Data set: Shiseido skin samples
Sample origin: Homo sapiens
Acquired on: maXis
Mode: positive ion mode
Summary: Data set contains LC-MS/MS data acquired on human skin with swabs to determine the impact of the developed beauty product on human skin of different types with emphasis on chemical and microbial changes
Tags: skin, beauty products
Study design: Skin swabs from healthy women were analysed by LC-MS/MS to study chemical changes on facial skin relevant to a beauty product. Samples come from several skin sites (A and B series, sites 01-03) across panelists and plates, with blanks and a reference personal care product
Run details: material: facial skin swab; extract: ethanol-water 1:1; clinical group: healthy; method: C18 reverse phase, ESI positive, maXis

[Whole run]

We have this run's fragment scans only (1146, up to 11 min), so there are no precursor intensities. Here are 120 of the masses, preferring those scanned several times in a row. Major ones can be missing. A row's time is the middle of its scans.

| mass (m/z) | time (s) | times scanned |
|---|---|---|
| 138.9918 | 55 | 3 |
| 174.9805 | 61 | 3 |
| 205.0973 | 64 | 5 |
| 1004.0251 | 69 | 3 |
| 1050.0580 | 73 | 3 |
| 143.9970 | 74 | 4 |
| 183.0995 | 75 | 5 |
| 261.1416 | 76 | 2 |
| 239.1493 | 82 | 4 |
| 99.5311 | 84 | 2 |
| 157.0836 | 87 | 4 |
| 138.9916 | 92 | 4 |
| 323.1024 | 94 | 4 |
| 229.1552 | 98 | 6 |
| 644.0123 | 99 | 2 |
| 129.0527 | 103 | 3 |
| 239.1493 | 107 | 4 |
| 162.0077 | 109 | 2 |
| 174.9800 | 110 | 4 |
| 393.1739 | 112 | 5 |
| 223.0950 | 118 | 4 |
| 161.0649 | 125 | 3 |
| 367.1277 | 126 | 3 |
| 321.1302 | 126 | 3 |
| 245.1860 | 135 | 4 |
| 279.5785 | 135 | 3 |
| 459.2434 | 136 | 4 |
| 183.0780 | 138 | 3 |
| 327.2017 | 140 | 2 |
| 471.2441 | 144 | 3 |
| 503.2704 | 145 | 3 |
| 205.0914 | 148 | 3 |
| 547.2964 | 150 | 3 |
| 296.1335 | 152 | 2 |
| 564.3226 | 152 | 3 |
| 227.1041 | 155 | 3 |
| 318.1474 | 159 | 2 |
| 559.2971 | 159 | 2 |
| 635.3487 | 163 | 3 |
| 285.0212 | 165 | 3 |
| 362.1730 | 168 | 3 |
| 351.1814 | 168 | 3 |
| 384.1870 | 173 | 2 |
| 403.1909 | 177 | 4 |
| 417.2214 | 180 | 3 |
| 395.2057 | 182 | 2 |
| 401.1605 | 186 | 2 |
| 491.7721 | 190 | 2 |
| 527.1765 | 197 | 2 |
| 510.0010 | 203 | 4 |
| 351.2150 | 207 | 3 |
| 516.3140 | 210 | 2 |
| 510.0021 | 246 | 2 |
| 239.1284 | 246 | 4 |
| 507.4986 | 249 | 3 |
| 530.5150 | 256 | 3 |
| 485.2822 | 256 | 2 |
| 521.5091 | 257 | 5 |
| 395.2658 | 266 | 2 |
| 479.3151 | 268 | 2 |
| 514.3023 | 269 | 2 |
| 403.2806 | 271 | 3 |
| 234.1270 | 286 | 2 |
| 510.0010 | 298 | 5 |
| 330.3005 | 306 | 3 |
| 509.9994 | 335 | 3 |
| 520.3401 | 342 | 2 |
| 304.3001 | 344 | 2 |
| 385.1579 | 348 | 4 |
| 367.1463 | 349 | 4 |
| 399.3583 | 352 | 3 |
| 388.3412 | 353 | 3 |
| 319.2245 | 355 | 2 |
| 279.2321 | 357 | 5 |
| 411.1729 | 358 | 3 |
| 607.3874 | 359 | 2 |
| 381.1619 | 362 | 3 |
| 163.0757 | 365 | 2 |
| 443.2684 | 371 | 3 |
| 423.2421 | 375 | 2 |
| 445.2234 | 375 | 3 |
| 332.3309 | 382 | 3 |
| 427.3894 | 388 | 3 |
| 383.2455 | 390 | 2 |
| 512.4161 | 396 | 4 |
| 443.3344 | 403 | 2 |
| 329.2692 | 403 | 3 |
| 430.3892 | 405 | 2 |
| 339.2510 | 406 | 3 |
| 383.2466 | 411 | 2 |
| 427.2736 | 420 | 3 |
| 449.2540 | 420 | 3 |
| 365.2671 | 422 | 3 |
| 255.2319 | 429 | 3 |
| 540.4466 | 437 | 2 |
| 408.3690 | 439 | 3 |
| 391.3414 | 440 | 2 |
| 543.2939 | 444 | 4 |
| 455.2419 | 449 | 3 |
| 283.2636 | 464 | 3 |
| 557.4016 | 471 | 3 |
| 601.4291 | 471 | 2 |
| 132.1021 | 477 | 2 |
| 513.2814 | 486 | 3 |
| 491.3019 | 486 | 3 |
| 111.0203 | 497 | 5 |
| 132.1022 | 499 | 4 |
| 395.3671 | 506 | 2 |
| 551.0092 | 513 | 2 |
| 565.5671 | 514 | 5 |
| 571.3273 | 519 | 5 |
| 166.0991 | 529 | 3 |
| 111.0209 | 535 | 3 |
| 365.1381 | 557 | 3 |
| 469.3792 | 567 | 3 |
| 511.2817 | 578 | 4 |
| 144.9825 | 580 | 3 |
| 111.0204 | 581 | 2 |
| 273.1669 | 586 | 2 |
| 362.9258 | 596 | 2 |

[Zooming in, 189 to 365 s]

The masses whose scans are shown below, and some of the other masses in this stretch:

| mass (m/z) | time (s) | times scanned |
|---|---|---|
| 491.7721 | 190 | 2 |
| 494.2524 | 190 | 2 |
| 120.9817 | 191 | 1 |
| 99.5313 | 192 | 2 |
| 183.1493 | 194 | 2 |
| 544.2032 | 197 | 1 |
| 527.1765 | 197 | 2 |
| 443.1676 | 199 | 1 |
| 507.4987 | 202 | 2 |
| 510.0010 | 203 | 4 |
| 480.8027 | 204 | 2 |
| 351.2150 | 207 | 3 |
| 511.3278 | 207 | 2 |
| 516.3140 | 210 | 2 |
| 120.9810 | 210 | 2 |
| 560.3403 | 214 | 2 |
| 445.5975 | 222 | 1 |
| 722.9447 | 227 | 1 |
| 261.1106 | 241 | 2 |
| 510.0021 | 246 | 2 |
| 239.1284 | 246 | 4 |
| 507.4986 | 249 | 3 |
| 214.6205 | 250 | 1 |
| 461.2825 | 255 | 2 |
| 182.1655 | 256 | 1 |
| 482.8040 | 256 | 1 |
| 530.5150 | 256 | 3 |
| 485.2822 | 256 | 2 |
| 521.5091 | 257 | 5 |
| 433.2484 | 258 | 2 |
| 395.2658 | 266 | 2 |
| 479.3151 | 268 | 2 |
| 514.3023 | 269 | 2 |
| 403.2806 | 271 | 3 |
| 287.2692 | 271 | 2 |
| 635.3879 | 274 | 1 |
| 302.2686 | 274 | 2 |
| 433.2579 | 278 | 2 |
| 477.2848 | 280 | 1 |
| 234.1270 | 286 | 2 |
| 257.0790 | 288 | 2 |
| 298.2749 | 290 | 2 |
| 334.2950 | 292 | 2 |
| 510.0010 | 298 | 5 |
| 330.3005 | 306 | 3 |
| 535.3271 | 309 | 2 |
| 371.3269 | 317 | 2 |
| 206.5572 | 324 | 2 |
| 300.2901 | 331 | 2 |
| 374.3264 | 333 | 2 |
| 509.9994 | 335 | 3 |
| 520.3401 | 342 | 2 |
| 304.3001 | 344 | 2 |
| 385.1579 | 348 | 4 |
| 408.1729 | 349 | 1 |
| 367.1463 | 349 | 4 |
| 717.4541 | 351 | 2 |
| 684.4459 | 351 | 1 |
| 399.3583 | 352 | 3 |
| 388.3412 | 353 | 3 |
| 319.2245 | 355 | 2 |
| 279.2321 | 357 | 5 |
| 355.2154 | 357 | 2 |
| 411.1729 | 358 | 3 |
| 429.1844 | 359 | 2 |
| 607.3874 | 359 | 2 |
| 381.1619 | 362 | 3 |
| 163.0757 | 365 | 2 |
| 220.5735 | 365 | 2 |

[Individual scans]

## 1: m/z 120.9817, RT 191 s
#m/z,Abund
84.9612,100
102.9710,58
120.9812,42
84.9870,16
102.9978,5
Likely inorganic or metal-containing ion. A better scan would help confirm this. Estimated probability 0.77.

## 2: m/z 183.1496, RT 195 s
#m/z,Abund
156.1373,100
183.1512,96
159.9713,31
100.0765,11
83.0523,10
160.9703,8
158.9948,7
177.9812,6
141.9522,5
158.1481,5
Ion C10H19N2O+, likely [M+H]+ of C10H18N2O; structure open. Estimated probability 0.91.
Assigned peaks:
- 100.0765 C5H10NO+ (loss of C5H9N)
- 156.1373 C9H18NO+ (loss of HCN)
- 183.1512 precursor

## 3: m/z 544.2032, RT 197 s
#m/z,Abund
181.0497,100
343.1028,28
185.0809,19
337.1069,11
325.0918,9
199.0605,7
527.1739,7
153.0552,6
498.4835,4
[M+NH4]+ of C24H30O13; a weak lead is COc1cc(C(=O)OCC2OC(Oc3cc(OC)c(OC)c(OC)c3)C(O)C(O)C2O)cc(OC)c1O or something close to it. Estimated probability 0.52. Likely class: Tannins.
Assigned peaks:
- 153.0552 C8H9O3+
- 181.0497 C9H9O4+
- 185.0809 C9H13O4+
- 199.0605 C9H11O5+
- 325.0918 C15H17O8+
- 343.1028 C15H19O9+
- 527.1739 C24H31O13+ (loss of NH3)
Chance of each structure for C24H30O13 [M+NH4]+:
- COc1cc(C(=O)OCC2OC(Oc3cc(OC)c(OC)c(OC)c3)C(O)C(O)C2O)cc(OC)c1O (38%)
- not listed (62%)

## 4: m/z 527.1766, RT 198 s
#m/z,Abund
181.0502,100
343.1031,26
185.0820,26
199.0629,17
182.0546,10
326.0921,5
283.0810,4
Comes out with scan 3, and together they fit one molecule, C24H30O13, as [M+NH4]+ there and [M+H]+ here. [M+H]+ of C24H30O13; a weak lead is COc1cc(C(=O)OCC2OC(Oc3cc(OC)c(OC)c(OC)c3)C(O)C(O)C2O)cc(OC)c1O or something close to it. Estimated probability 0.52. Likely class: Tannins.
Assigned peaks:
- 181.0502 C9H9O4+
- 185.0820 C9H13O4+
- 283.0810 C13H15O7+
- 343.1031 C15H19O9+
Chance of each structure for C24H30O13 [M+H]+:
- COc1cc(C(=O)OCC2OC(Oc3cc(OC)c(OC)c(OC)c3)C(O)C(O)C2O)cc(OC)c1O (12%)
- COc1cc(OC)c(OC2OC(COC(=O)c3cc(OC)c(O)c(OC)c3)C(O)C(O)C2O)c(OC)c1 (in silico) (4%)
- not listed (84%)

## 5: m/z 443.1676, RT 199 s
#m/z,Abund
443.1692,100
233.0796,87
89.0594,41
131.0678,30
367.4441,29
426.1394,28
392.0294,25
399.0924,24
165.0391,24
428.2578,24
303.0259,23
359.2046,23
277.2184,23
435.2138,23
Ion formula C22H28NaO8+; adduct and structure open. A better scan would help confirm this. Some main peaks are unassigned, so the spectrum may be mixed.

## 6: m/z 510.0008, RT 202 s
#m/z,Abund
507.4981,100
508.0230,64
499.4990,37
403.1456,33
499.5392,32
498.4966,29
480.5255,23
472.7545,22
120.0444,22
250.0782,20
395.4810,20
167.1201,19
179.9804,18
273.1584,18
Fragments with one fitting formula: 167.1201 C9H15N2O+.

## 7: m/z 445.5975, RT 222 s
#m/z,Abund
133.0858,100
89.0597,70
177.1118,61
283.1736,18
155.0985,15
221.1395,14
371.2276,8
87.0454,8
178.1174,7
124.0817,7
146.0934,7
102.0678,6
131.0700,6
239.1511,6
Fragments with one fitting formula: 89.0597 C4H9O2+, 87.0454 C4H7O2+. Often a marker: 89.0597 (polyethylene glycol unit); isomers are possible.

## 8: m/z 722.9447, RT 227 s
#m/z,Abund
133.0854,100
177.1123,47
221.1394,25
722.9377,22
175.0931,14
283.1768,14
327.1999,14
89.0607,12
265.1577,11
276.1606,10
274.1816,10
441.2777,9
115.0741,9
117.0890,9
Fragments with one fitting formula: 89.0607 C4H9O2+.

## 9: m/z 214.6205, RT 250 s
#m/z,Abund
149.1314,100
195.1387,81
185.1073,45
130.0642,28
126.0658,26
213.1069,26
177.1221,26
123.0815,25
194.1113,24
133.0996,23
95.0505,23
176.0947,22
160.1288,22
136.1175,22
Not annotated.

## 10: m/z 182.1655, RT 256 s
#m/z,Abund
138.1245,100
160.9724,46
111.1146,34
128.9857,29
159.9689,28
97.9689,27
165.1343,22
Tentative composition C10H20N3+. This ion alone may not settle the call. Some main peaks are unassigned, so the spectrum may be mixed.

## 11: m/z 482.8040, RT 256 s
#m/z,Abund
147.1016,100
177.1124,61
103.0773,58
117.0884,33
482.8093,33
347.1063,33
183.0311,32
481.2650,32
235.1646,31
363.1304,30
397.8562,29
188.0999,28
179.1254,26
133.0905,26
Fragments with one fitting formula: 103.0773 C5H11O2+.

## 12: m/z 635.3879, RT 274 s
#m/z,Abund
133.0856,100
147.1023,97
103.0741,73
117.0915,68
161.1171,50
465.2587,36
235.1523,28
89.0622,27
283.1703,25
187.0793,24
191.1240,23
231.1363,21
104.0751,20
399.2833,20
Tentatively HO-PEG14-OH, OCCOCCOCCOCCOCCOCCOCCOCCOCCOCCOCCOCCOCCOCCO (C28H58O15, [M+H]+). Estimated probability 0.51.
Assigned peaks:
- 103.0741 C5H11O2+
- 117.0915 C6H13O2+
- 133.0856 C6H13O3+
- 147.1023 C7H15O3+
- 161.1171 C8H17O3+
- 231.1363 C15H19O2+
- 235.1523 C11H23O5+
- 283.1703 C19H23O2+
Chance of each structure for C28H58O15 [M+H]+:
- HO-PEG14-OH, OCCOCCOCCOCCOCCOCCOCCOCCOCCOCCOCCOCCOCCOCCO (51%)
- not listed (49%)

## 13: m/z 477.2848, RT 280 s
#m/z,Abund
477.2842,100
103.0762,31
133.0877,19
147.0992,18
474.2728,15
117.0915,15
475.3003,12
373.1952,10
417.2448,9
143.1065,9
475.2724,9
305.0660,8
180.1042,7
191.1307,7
Unassigned.

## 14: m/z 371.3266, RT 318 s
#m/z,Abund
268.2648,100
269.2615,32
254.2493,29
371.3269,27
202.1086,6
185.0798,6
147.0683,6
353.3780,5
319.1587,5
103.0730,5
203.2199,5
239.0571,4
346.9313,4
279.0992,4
Tentative composition C21H43N2O3+. A better scan would help confirm this. Estimated probability 0.81.
Assigned peaks:
- 254.2493 C16H32NO+
- 268.2648 C17H34NO+
- 269.2615 C16H33N2O+
- 371.3269 precursor

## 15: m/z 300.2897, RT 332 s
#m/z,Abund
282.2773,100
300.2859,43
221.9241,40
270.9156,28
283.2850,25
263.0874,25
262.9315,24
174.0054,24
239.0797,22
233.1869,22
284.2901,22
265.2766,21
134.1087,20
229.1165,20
Ion formula C18H38NO2+; adduct and structure open. Some main peaks are unassigned, so the spectrum may be mixed.

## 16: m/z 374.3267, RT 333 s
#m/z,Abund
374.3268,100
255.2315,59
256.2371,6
[M]+ of C21H44NO4; a weak lead is bis(2-hydroxyethyl)-methyl-(2-tetradecanoyloxyethyl)azanium, CCCCCCCCCCCCCC(=O)OCC[N+](C)(CCO)CCO or something close to it. Estimated probability 0.60.
Assigned peaks:
- 255.2315 C16H31O2+
- 374.3268 precursor

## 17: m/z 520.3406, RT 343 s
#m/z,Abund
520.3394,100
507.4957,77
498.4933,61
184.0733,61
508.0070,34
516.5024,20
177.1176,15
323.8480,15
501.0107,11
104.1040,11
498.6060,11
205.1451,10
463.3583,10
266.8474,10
Tentative composition C26H51NO7P+. Some main peaks are unassigned, so the spectrum may be mixed.

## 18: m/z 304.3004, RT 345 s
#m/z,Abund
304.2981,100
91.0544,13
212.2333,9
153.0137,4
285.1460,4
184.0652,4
Tentative composition C21H38N+.

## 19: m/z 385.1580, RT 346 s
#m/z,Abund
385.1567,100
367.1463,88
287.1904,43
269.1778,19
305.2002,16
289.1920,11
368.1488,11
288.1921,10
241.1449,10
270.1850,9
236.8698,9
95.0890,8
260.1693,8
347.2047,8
Mass differences fit H2O to 367.1463, SO3 to 305.2002.

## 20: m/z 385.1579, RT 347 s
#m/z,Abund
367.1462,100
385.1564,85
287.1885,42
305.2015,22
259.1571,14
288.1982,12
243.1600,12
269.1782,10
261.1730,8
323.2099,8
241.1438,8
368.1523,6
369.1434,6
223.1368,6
Mass differences fit H2O to 367.1462, SO3 to 305.2015.

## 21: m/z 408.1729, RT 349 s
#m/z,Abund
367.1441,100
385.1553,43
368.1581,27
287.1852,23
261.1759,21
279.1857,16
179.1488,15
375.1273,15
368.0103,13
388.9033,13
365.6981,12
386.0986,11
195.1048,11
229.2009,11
Unknown.

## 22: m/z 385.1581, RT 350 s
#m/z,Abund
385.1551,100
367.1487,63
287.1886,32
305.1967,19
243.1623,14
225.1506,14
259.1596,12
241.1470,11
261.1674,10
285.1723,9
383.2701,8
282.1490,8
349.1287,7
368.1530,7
Mass differences fit H2O to 367.1487.

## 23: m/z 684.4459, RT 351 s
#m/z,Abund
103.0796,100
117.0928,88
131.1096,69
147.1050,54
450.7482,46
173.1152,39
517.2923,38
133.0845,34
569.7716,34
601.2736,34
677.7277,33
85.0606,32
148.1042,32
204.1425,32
Fragments with one fitting formula: 117.0928 C6H13O2+.

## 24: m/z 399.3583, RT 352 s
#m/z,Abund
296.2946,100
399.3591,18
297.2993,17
Likely pendecamaine, CCCCCCCCCCCCCCCC(=O)NCCC[N+](C)(C)CC(=O)[O-] or a close isomer (C23H46N2O3, [M+H]+). Estimated probability 0.80. Likely class: Carboxylic acids and derivatives.
Assigned peaks:
- 296.2946 C19H38NO+
- 399.3591 precursor

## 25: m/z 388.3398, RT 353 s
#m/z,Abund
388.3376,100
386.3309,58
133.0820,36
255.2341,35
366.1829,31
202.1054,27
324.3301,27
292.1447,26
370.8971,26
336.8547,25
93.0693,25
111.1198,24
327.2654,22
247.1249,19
Tentative composition C22H46NO4+. A better scan would help confirm this. Some main peaks are unassigned, so the spectrum may be mixed.

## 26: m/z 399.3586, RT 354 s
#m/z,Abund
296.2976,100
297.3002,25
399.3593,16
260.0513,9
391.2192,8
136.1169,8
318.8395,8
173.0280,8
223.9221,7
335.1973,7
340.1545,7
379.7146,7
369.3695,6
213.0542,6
Ion C23H47N2O3+, likely [M+H]+ of C23H46N2O3; structure open. Estimated probability 0.75.
Assigned peaks:
- 296.2976 C19H38NO+
- 399.3593 precursor
Chance of each structure for C23H46N2O3 [M+H]+:
- pendecamaine, CCCCCCCCCCCCCCCC(=O)NCCC[N+](C)(C)CC(=O)[O-] (47%)
- not listed (53%)

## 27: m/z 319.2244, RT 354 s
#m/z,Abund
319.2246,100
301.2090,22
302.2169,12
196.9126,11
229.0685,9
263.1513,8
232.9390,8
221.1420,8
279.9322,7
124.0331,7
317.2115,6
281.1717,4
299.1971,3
Tentative composition C20H31O3+. A better scan would help confirm this.

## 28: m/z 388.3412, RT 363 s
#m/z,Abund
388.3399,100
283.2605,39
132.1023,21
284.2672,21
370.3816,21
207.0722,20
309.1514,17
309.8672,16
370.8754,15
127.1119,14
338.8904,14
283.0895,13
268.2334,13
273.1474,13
Tentative composition C22H46NO4+. A better scan would help confirm this.

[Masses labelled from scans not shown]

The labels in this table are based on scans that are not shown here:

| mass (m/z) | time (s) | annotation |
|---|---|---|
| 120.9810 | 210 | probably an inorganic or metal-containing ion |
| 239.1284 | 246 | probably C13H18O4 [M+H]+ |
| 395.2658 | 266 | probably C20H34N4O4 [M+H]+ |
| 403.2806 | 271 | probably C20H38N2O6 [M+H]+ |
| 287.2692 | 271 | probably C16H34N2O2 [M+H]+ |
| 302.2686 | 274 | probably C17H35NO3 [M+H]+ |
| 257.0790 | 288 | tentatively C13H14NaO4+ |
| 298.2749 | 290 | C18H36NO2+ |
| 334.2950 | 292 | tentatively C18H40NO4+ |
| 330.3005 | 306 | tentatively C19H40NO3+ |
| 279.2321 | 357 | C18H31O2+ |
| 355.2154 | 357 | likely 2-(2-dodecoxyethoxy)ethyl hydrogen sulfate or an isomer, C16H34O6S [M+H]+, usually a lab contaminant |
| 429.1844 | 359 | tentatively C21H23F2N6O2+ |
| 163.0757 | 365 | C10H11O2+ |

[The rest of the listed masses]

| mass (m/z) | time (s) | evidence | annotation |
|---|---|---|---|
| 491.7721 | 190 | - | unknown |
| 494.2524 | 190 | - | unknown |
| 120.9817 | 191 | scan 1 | probably an inorganic or metal-containing ion |
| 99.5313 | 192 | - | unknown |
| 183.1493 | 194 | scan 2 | probably C10H18N2O [M+H]+ |
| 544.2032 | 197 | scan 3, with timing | probably [M+NH4]+ of the molecule that gives 527.1765 (C24H30O13) |
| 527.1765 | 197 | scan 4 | tentatively COc1cc(C(=O)OCC2OC(Oc3cc(OC)c(OC)c(OC)c3)C(O)C(O)C2O)cc(OC)c1O or an isomer, C24H30O13 [M+H]+ |
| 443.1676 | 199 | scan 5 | probably C22H28NaO8+ (the spectrum may be mixed) |
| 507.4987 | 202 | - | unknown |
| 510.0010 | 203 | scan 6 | unknown |
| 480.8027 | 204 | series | likely an ethoxylated polymer, one of a series with steps of C2H4O |
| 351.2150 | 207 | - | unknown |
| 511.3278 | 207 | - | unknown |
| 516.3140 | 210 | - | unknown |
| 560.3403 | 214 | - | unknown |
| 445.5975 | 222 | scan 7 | unknown |
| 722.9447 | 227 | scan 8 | unknown |
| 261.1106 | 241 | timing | probably [M+Na]+ of the molecule that gives 239.1284 (C13H18O4) |
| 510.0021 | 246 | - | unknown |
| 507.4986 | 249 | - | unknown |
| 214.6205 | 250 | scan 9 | unknown |
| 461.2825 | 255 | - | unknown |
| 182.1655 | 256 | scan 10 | tentatively C10H20N3+ (the spectrum may be mixed) |
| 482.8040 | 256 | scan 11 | unknown |
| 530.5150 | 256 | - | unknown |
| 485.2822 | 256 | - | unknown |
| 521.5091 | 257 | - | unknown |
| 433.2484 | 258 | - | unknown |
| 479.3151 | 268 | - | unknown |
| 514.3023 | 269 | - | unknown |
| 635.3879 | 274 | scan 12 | tentatively HO-PEG14-OH, C28H58O15 [M+H]+, usually a lab contaminant |
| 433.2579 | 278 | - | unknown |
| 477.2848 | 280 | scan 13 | unknown |
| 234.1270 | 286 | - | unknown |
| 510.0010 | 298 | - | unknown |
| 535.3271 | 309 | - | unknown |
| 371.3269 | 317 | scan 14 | tentatively C21H43N2O3+ |
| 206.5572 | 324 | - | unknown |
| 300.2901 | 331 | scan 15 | probably C18H38NO2+ (the spectrum may be mixed) |
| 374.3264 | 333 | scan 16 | tentatively bis(2-hydroxyethyl)-methyl-(2-tetradecanoyloxyethyl)azanium or an isomer, C21H44NO4 [M]+, usually a lab contaminant |
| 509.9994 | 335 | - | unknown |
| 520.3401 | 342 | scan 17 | tentatively C26H51NO7P+ (the spectrum may be mixed) |
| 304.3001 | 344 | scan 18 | tentatively C21H38N+ |
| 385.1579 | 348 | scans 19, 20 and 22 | unknown |
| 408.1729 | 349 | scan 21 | unknown |
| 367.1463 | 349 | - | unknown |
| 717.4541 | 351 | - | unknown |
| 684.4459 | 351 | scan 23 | unknown |
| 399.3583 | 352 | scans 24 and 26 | likely pendecamaine or an isomer, C23H46N2O3 [M+H]+, usually a lab contaminant |
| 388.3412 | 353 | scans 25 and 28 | tentatively C22H46NO4+ (the spectrum may be mixed) |
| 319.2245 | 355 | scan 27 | tentatively C20H31O3+ |
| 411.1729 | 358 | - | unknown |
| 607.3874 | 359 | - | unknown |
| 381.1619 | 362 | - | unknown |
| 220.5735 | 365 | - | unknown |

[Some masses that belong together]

- At 197 s, 2 masses probably come from one molecule, tentatively COc1cc(C(=O)OCC2OC(Oc3cc(OC)c(OC)c(OC)c3)C(O)C(O)C2O)cc(OC)c1O or an isomer (C24H30O13): 527.1765 [M+H]+ and 544.2032 [M+NH4]+.
- At 246 s, 2 masses probably come from one molecule, C13H18O4: 239.1284 [M+H]+ and 261.1106 [M+Na]+.